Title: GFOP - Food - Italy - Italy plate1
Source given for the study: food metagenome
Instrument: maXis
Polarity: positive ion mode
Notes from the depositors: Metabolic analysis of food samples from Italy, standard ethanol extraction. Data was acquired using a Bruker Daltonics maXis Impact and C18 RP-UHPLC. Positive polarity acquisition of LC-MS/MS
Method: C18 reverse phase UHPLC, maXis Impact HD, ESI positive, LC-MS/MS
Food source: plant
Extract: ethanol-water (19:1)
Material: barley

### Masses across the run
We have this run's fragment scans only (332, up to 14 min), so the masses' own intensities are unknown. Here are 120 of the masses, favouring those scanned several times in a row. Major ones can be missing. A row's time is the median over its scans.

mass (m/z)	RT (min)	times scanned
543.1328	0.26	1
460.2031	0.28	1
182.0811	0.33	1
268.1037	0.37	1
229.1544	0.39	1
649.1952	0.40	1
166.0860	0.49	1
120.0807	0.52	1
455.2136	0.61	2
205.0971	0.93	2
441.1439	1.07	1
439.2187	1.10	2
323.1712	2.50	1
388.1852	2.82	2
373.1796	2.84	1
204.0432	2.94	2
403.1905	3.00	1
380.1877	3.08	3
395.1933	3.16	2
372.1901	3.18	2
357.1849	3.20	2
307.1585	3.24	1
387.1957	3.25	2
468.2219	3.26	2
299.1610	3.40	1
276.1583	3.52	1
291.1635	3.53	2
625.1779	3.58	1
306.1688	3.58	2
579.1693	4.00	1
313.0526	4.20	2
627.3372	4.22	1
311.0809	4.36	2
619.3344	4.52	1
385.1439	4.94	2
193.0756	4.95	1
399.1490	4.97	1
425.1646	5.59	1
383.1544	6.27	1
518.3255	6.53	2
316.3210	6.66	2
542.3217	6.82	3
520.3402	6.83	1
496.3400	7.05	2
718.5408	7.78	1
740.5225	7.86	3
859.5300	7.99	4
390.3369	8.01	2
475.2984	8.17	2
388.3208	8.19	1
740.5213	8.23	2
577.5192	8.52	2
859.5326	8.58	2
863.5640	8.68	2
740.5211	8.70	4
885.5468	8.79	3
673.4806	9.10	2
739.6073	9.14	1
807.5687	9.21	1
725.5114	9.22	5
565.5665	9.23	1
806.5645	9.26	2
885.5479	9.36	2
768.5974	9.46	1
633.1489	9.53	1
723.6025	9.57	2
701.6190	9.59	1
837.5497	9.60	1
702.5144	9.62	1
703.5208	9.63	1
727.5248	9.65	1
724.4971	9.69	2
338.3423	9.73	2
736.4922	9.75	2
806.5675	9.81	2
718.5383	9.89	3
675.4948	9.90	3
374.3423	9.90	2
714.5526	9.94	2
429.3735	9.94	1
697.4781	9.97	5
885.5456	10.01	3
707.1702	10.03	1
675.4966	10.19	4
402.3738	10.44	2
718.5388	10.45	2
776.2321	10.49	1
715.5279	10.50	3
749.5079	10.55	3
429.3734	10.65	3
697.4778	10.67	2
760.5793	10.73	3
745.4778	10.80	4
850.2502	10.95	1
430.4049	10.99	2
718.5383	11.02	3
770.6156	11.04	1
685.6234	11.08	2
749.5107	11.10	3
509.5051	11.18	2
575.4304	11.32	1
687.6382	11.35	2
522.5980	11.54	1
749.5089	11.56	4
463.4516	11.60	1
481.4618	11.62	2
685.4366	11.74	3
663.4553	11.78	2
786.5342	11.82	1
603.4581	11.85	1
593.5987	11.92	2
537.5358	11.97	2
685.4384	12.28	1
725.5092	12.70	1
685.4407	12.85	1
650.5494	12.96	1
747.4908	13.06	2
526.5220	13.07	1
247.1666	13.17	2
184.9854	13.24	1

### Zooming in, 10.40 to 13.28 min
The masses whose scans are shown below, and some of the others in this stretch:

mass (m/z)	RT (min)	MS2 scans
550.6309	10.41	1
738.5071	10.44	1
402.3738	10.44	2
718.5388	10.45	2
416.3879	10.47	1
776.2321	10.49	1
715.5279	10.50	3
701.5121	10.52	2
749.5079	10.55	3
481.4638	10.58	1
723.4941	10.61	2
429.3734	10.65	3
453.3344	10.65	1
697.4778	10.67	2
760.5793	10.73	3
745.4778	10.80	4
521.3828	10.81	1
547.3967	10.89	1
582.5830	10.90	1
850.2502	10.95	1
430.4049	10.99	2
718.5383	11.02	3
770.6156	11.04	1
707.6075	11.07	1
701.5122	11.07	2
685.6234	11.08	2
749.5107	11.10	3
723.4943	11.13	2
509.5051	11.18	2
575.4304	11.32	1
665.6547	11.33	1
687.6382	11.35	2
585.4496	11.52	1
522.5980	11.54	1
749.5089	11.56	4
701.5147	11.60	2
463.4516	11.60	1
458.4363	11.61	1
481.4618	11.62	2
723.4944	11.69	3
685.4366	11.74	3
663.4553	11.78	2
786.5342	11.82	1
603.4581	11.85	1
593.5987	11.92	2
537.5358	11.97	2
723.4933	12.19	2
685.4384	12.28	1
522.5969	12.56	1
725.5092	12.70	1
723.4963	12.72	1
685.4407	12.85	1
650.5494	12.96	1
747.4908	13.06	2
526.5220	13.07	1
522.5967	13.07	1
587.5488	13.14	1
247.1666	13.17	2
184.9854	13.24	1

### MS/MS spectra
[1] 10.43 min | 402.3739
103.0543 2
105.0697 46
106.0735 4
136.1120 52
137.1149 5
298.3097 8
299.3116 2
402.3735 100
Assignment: Fragments: 136.1120 C9H14N+, 105.0697 C8H9+. C27H48NO+; most likely C27H47NO as [M+H]+. No structure assigned. Confidence 0.98.
Structure candidates for C27H47NO [M+H]+, most likely first:
  0.22 CCCCCCCCCCCCCCCCCC(=O)N(C)CCc1ccccc1 (in silico)
  0.78 not listed

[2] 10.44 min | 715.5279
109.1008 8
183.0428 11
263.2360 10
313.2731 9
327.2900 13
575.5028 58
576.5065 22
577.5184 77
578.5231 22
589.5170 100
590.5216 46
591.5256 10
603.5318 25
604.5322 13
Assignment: [M+H]+ of C40H75O8P; a weak lead is CCCCCC=CCC=CCCCCCCCC(=O)OC(COC(=O)CCCCCCCCCCCCCCCC)COP(=O)(O)OCC or something close to it. Confidence 0.63. Class: Glycerophospholipids.

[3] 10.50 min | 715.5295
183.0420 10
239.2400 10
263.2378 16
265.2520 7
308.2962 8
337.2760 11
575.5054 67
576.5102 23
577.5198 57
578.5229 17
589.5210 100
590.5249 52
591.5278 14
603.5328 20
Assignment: [M+H]+ of C40H75O8P; a weak lead is CCCCCC=CCC=CCCCCCCCC(=O)OC(COC(=O)CCCCCCCCCCCCCCCC)COP(=O)(O)OCC or something close to it. Confidence 0.62. Class: Glycerophospholipids.

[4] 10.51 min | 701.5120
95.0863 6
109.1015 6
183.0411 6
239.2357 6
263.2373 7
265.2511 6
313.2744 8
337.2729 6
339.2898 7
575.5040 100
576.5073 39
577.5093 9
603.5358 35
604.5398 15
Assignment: Assigned product ions: 603.5358 C39H71O4+, 575.5040 C37H67O4+. [M+H]+ of C39H73O8P; a weak lead is CCCCCC=CCC=CCCCCCCCC(=O)OCC(COP(=O)(O)OCC)OC(=O)CCCCCCCCCCCCCCC or something close to it. Confidence 0.53. Class: Glycerophospholipids.

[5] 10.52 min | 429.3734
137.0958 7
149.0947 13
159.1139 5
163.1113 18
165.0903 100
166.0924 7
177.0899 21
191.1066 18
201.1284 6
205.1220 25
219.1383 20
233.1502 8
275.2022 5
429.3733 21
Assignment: C29H49O2+; most likely C29H48O2 as [M+H]+. No structure assigned. Confidence 0.72. Class: Prenol lipids.

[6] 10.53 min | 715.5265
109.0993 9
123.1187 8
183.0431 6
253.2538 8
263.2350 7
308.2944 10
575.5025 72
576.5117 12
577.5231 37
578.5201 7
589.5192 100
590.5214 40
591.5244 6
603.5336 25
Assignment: [M+H]+ of C40H75O8P; a weak lead is CCCCCC=CCC=CCCCCCCCC(=O)OC(COC(=O)CCCCCCCCCCCCCCCC)COP(=O)(O)OCC or something close to it. Confidence 0.63. Class: Glycerophospholipids.

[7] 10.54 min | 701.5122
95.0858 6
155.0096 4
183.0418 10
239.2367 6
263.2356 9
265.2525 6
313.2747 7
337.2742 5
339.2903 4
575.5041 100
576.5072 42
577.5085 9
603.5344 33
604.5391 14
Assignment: [M+H]+ of C39H73O8P; a weak lead is CCCCCC=CCC=CCCCCCCCC(=O)OCC(COP(=O)(O)OCC)OC(=O)CCCCCCCCCCCCCCC or something close to it. Confidence 0.53. Class: Glycerophospholipids.

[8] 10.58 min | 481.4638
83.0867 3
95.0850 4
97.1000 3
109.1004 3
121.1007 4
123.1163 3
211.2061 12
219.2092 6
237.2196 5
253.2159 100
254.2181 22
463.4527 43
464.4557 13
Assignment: C31H61O3+; most likely C31H60O3 as [M+H]+. No structure assigned. Confidence 0.99. Class: Fatty Acyls.
Structure candidates for C31H60O3 [M+H]+, most likely first:
  0.08 25-hydroxyhentriacontane-14,16-dione, CCCCCCCCCCCCCC(=O)CC(=O)CCCCCCCCC(O)CCCCCC
  0.03 CCCCCCCCCCCCCC(=O)CC(=O)CCCCCCCCCCCC(O)CCC (in silico)
  0.89 not listed

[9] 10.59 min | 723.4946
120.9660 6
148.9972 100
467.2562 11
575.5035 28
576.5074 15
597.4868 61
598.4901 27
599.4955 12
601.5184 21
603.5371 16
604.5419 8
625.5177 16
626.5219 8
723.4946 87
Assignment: [M+Na]+ of C39H73O8P; a weak lead is CCCCCC=CCC=CCCCCCCCC(=O)OCC(COP(=O)(O)OCC)OC(=O)CCCCCCCCCCCCCCC or something close to it. Confidence 0.52. Class: Glycerophospholipids.

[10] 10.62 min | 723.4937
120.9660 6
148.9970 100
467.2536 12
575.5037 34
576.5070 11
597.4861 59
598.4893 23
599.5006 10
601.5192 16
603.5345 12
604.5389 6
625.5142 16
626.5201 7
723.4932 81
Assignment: Assigned ions: 601.5192 C37H70NaO4+, 148.9970 C2H7NaO4P+. [M+Na]+ of C39H73O8P; a weak lead is CCCCCC=CCC=CCCCCCCCC(=O)OCC(COP(=O)(O)OCC)OC(=O)CCCCCCCCCCCCCCC or something close to it. Confidence 0.52. Class: Glycerophospholipids.

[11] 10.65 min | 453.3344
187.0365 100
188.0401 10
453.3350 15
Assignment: Ion formula probably C28H46NaO3+. Confidence 0.58.
Structure candidates for C28H46O3 [M+Na]+, most likely first:
  0.11 Cc1c(O)cc2c(c1C=O)OC(C)(CCCC(C)CCCC(C)CCCC(C)C)CC2
  0.10 Cc1cc(O)c(C=O)c2c1OC(C)(CCCC(C)CCCC(C)CCCC(C)C)CC2
  0.06 CC(=O)c1c(O)ccc2c1OC(C)(CCCC(C)CCCC(C)CCCC(C)C)CC2
  0.04 CC(=O)c1cc2c(cc1O)OC(C)(CCCC(C)CCCC(C)CCCC(C)C)CC2
  0.69 not listed

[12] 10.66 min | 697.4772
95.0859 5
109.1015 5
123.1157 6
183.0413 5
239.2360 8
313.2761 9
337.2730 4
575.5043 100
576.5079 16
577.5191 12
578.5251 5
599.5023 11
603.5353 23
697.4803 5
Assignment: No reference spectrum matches. No formula scored well. Precursor loses H3PO4 to 599.5023. Small ions: 95.0859 C7H11+.

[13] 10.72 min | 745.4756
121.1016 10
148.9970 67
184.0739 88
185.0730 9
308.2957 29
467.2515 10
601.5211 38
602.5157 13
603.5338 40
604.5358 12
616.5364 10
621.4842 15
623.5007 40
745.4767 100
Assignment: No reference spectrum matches. No formula scored well. Small ions: 121.1016 C9H13+.

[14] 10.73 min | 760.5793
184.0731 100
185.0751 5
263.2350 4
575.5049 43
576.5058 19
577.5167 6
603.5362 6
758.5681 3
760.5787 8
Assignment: Fragments: 603.5362 C39H71O4+, 577.5167 C37H69O4+, 575.5049 C37H67O4+, 184.0731 C5H15NO4P+. Probably PC 34:1, C42H82NO8P, as [M+H]+. Confidence 0.72.

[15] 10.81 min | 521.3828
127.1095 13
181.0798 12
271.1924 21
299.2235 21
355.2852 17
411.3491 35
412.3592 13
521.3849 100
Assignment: C29H54NaO6+; most likely C29H54O6 as [M+Na]+. No structure assigned. Confidence 0.92. Class: Glycerolipids. This scan alone may not settle the call.

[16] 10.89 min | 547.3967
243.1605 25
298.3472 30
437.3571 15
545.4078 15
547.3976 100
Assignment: The ion is C31H56NaO6+. This scan alone may not settle the call.

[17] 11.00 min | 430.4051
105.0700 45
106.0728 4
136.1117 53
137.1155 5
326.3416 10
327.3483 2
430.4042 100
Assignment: C29H52NO+; most likely C29H51NO as [M+H]+. No structure assigned. Confidence 0.98.

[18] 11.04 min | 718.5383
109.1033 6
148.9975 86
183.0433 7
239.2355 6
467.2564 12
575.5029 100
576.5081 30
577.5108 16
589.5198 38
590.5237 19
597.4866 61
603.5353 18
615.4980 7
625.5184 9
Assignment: [M+NH4]+ of C39H73O8P; a weak lead is 1-palmitoyl-2-linoleoyl-glycero-3-phosphoethanol, CCCCCC=CCC=CCCCCCCCC(=O)OC(COC(=O)CCCCCCCCCCCCCCC)COP(=O)(O)OCC or something close to it. Confidence 0.56.

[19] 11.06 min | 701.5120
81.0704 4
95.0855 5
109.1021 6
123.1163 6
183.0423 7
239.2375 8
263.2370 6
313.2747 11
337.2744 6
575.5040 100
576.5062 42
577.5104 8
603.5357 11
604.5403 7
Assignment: [M+H]+ of C39H73O8P; a weak lead is CCCCCC=CCC=CCCCCCCCC(=O)OCC(COP(=O)(O)OCC)OC(=O)CCCCCCCCCCCCCCC or something close to it. Confidence 0.53.

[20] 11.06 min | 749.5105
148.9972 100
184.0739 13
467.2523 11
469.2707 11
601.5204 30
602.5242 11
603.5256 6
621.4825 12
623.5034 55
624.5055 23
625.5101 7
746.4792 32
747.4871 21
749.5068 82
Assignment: [M+Na]+ of C41H75O8P; a weak lead is CCCCCC=CCC=CCCCCCCCC(=O)OC(COC(=O)CCCCCCCC=CCCCCCCCC)COP(=O)(O)OCC or something close to it. Confidence 0.51. Class: Glycerophospholipids.

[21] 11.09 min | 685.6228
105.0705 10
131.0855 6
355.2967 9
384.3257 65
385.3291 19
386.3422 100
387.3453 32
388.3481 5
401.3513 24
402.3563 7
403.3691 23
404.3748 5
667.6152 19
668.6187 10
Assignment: Peaks explained: 403.3691 C26H47N2O+, 401.3513 C26H45N2O+, 386.3422 C26H44NO+, 384.3257 C26H42NO+. Ion formula probably C44H81N2O3+. Confidence 0.59.
Structure candidates for C44H80N2O3 [M+H]+, most likely first:
  0.26 CCCCCCCCCCCCCCCCCC(=O)NCc1cccc(CNC(=O)CCCCCCCCCCC(O)CCCCCC)c1
  0.74 not listed

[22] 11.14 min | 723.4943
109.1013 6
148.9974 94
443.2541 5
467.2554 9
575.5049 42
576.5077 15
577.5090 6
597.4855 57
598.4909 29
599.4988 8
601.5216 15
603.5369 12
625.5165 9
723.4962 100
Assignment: Assigned ions: 625.5165 C39H70NaO4+, 575.5049 C37H67O4+, 467.2554 C23H41NaO6P+, 148.9974 C2H7NaO4P+. [M+Na]+ of C39H73O8P; a weak lead is CCCCCC=CCC=CCCCCCCCC(=O)OCC(COP(=O)(O)OCC)OC(=O)CCCCCCCCCCCCCCC or something close to it. Confidence 0.53. Class: Glycerophospholipids.

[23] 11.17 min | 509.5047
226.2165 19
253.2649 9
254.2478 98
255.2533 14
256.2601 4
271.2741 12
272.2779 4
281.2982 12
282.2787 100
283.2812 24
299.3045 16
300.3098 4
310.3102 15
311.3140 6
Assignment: [M+H]+ of C32H64N2O2; a weak lead is N-[2-(tetradecanoylamino)ethyl]hexadecanamide, CCCCCCCCCCCCCCCC(=O)NCCNC(=O)CCCCCCCCCCCCC or something close to it. Confidence 0.50. Class: Fatty Acyls.

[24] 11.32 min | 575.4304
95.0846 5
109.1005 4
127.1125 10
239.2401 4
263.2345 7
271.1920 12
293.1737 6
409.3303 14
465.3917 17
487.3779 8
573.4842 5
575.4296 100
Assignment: C33H60NaO6+; most likely C33H60O6 as [M+Na]+. No structure assigned. This scan alone may not settle the call. Confidence 0.89.

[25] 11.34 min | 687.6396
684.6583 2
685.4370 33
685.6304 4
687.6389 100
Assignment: The ion is C42H84N2NaO3+. This ion alone may not settle the call.

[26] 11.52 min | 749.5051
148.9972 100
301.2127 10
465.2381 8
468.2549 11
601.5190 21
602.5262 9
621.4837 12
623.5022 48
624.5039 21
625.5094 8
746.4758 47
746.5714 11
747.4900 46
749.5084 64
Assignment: C41H75NaO8P+; most likely C41H75O8P as [M+Na]+. No structure assigned. Confidence 0.95. Class: Glycerophospholipids.

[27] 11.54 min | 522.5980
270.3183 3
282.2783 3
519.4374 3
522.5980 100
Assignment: The ion is C36H76N+.

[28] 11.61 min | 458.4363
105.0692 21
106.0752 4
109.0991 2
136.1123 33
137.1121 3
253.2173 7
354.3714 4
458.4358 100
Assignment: C31H56NO+; most likely C31H55NO as [M+H]+. No structure assigned. Confidence 0.88. Class: Fatty Acyls.
Structure candidates for C31H55NO [M+H]+, most likely first:
  0.19 CCCCCCCCCCCCCCCCCCCCCCC(=O)NCCc1ccccc1 (in silico)
  0.81 not listed

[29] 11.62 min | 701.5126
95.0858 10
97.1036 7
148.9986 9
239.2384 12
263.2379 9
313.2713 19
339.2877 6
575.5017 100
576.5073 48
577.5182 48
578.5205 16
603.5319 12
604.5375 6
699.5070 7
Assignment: Fragment formulas: 603.5319 C39H71O4+, 577.5182 C37H69O4+, 575.5017 C37H67O4+, 263.2379 C18H31O+, 239.2384 C16H31O+, 95.0858 C7H11+. [M+H]+ of C39H73O8P; a weak lead is CCCCCC=CCC=CCCCCCCCC(=O)OCC(COP(=O)(O)OCC)OC(=O)CCCCCCCCCCCCCCC or something close to it. Confidence 0.52.

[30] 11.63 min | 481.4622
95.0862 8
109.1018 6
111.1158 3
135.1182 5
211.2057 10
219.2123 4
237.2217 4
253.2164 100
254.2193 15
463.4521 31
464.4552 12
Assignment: C31H61O3+; most likely C31H60O3 as [M+H]+. No structure assigned. Confidence 0.98.
Structure candidates for C31H60O3 [M+H]+, most likely first:
  0.08 25-hydroxyhentriacontane-14,16-dione, CCCCCCCCCCCCCC(=O)CC(=O)CCCCCCCCC(O)CCCCCC
  0.03 CCCCCCCCCCCCCC(=O)CC(=O)CCCCCCCCCCCC(O)CCC (in silico)
  0.89 not listed

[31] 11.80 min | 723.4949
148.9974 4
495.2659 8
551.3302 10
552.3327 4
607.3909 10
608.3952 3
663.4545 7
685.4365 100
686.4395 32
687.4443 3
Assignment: Ion formula probably C39H73NaO8P+. This scan alone may not settle the call. Much of the strong signal is not assigned to this ion.

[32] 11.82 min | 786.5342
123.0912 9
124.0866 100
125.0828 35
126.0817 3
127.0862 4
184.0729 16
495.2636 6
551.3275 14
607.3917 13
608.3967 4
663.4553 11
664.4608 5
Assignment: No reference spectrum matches. No formula scored well. Small ions: 124.0866 C6H10N3+, 123.0912 C7H11N2+.

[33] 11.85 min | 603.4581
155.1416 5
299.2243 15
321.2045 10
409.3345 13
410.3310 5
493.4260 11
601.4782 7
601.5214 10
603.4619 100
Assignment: Ion formula probably C35H64NaO6+. This scan alone may not settle the call.

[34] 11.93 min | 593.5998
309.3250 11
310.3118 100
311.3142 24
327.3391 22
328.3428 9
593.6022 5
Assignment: Likely CCCCCCCCCCCCCCCCCC(=O)NCCNC(=O)CCCCCCCCCCCCCCCCC or a close isomer (C38H76N2O2, [M+H]+). Confidence 0.75. Class: Fatty Acyls.

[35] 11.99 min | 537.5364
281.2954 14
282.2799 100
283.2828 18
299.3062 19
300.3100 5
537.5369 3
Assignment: Fragments: 299.3062 C18H39N2O+, 282.2799 C18H36NO+, 281.2954 C18H37N2+. [M+H]+ of C34H68N2O2; a weak lead is N-[2-(hexadecanoylamino)ethyl]hexadecanamide, CCCCCCCCCCCCCCCC(=O)NCCNC(=O)CCCCCCCCCCCCCCC or something close to it. Confidence 0.68. Class: Fatty Acyls.

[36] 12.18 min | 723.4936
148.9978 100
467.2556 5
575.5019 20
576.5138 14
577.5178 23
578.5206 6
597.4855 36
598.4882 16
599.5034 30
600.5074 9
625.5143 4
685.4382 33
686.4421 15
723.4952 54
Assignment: [M+Na]+ of C39H73O8P; a weak lead is 1-palmitoyl-2-linoleoyl-glycero-3-phosphoethanol, CCCCCC=CCC=CCCCCCCCC(=O)OC(COC(=O)CCCCCCCCCCCCCCC)COP(=O)(O)OCC or something close to it. Confidence 0.52.

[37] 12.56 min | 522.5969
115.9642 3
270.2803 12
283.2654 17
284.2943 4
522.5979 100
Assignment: Ion formula probably C36H76N+.

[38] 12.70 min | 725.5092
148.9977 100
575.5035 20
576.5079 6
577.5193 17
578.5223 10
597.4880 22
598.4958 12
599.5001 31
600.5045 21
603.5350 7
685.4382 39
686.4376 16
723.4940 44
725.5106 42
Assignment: Fragments: 603.5350 C37H72NaO4+, 599.5001 C37H68NaO4+, 148.9977 C2H7NaO4P+. C39H75NaO8P+; most likely C39H75O8P as [M+Na]+. No structure assigned. Confidence 0.96. Class: Glycerophospholipids.

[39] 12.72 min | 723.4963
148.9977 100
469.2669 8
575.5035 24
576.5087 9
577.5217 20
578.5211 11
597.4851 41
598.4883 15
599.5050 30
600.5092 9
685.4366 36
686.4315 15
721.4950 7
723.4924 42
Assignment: Fragment formulas: 577.5217 C37H69O4+, 469.2669 C23H43NaO6P+, 148.9977 C2H7NaO4P+. [M+Na]+ of C39H73O8P; a weak lead is CCCCCC=CCC=CCCCCCCCC(=O)OCC(COP(=O)(O)OCC)OC(=O)CCCCCCCCCCCCCCC or something close to it. Confidence 0.52. Class: Glycerophospholipids.

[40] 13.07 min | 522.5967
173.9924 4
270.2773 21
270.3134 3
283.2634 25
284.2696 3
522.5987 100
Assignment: Ion formula probably C36H76N+.

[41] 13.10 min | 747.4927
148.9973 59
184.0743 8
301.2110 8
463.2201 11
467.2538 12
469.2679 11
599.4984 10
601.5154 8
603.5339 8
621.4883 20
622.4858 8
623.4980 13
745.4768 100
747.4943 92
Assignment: The ion is C41H73NaO8P+. Confidence 0.95. Class: Glycerophospholipids.

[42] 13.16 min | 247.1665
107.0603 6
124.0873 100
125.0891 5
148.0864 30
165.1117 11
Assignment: Fragments: 148.0864 C8H10N3+, 124.0873 C6H10N3+, 107.0603 C6H7N2+. Ion formula probably C12H19N6+. Confidence 0.74.

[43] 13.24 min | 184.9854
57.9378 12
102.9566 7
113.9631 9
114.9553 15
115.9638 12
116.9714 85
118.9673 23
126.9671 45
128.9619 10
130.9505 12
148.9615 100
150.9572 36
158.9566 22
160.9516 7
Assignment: Likely inorganic or metal-containing ion. Confidence 0.80.

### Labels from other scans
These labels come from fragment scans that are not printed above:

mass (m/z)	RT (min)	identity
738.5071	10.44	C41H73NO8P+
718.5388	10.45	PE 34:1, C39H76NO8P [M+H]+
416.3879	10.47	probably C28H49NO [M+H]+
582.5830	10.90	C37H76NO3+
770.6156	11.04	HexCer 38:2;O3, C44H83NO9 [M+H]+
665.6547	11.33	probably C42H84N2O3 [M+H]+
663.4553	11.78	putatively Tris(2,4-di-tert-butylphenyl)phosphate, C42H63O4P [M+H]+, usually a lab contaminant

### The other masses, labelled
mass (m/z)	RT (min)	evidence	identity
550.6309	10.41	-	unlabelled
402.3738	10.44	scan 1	probably C27H47NO [M+H]+
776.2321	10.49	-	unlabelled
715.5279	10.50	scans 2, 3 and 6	tentatively CCCCCC=CCC=CCCCCCCCC(=O)OC(COC(=O)CCCCCCCCCCCCCCCC)COP(=O)(O)OCC or an isomer, C40H75O8P [M+H]+
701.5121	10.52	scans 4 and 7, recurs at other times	tentatively CCCCCC=CCC=CCCCCCCCC(=O)OCC(COP(=O)(O)OCC)OC(=O)CCCCCCCCCCCCCCC or an isomer, C39H73O8P [M+H]+ (perhaps background, or a peak's tail)
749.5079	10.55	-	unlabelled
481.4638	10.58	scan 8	probably C31H60O3 [M+H]+
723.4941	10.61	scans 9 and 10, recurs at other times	tentatively CCCCCC=CCC=CCCCCCCCC(=O)OCC(COP(=O)(O)OCC)OC(=O)CCCCCCCCCCCCCCC or an isomer, C39H73O8P [M+Na]+ (perhaps background, or a peak's tail)
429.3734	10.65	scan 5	probably C29H48O2 [M+H]+
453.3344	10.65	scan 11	tentatively C28H46NaO3+
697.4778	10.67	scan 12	unlabelled
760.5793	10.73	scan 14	likely PC 34:1, C42H82NO8P [M+H]+
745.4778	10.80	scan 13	unlabelled
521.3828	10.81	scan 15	probably C29H54O6 [M+Na]+
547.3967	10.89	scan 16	probably C31H56NaO6+
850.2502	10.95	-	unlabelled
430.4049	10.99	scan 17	probably C29H51NO [M+H]+
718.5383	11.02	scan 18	tentatively 1-palmitoyl-2-linoleoyl-glycero-3-phosphoethanol or an isomer, C39H73O8P [M+NH4]+
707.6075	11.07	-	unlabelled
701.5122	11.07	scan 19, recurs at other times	tentatively CCCCCC=CCC=CCCCCCCCC(=O)OCC(COP(=O)(O)OCC)OC(=O)CCCCCCCCCCCCCCC or an isomer, C39H73O8P [M+H]+ (perhaps background, or a peak's tail)
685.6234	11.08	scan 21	tentatively C44H81N2O3+
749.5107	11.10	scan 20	tentatively CCCCCC=CCC=CCCCCCCCC(=O)OC(COC(=O)CCCCCCCC=CCCCCCCCC)COP(=O)(O)OCC or an isomer, C41H75O8P [M+Na]+
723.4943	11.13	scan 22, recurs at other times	tentatively CCCCCC=CCC=CCCCCCCCC(=O)OCC(COP(=O)(O)OCC)OC(=O)CCCCCCCCCCCCCCC or an isomer, C39H73O8P [M+Na]+ (perhaps background, or a peak's tail)
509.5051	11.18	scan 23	tentatively N-[2-(tetradecanoylamino)ethyl]hexadecanamide or an isomer, C32H64N2O2 [M+H]+, usually a lab contaminant
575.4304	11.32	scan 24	probably C33H60O6 [M+Na]+
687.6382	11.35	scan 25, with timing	probably [M+Na]+ of the molecule that gives 665.6547 (C42H84N2O3)
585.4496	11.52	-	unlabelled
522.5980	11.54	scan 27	probably C36H76N+
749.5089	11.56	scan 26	probably C41H75O8P [M+Na]+
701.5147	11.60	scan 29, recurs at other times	tentatively CCCCCC=CCC=CCCCCCCCC(=O)OCC(COP(=O)(O)OCC)OC(=O)CCCCCCCCCCCCCCC or an isomer, C39H73O8P [M+H]+ (perhaps background, or a peak's tail)
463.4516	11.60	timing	probably [M+H-H2O]+ of the molecule that gives 481.4618 (C31H60O3)
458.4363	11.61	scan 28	probably C31H55NO [M+H]+
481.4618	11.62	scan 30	probably C31H60O3 [M+H]+
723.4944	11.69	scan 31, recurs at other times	tentatively C39H73NaO8P+ (the spectrum may be mixed) (perhaps background, or a peak's tail)
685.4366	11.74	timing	probably [M+Na]+ of the molecule that gives 663.4553 (putatively Tris(2,4-di-tert-butylphenyl)phosphate), usually a lab contaminant
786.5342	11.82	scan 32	unlabelled
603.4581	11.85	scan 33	tentatively C35H64NaO6+
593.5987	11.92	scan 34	likely CCCCCCCCCCCCCCCCCC(=O)NCCNC(=O)CCCCCCCCCCCCCCCCC or an isomer, C38H76N2O2 [M+H]+, usually a lab contaminant
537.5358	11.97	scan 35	tentatively N-[2-(hexadecanoylamino)ethyl]hexadecanamide or an isomer, C34H68N2O2 [M+H]+, usually a lab contaminant
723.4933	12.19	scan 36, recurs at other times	tentatively 1-palmitoyl-2-linoleoyl-glycero-3-phosphoethanol or an isomer, C39H73O8P [M+Na]+ (perhaps background, or a peak's tail)
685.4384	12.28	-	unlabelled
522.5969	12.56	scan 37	tentatively C36H76N+
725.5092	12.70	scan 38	probably C39H75O8P [M+Na]+
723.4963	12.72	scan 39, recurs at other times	tentatively CCCCCC=CCC=CCCCCCCCC(=O)OCC(COP(=O)(O)OCC)OC(=O)CCCCCCCCCCCCCCC or an isomer, C39H73O8P [M+Na]+ (perhaps background, or a peak's tail)
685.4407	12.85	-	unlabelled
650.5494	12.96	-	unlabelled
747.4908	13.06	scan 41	C41H73NaO8P+
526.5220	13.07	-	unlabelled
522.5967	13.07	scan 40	tentatively C36H76N+
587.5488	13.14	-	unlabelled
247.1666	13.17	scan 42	tentatively C12H19N6+
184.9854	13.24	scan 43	probably an inorganic or metal-containing ion

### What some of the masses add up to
- At 11.33 min, 2 masses probably come from one molecule, C42H84N2O3: 665.6547 [M+H]+ and 687.6382 [M+Na]+.
- At 11.62 min, 2 masses probably come from one molecule, C31H60O3: 481.4618 [M+H]+ and 463.4516 [M+H-H2O]+.
- At 11.78 min, 2 masses probably come from one molecule, putatively Tris(2,4-di-tert-butylphenyl)phosphate (C42H63O4P), usually a lab contaminant: 663.4553 [M+H]+ and 685.4366 [M+Na]+.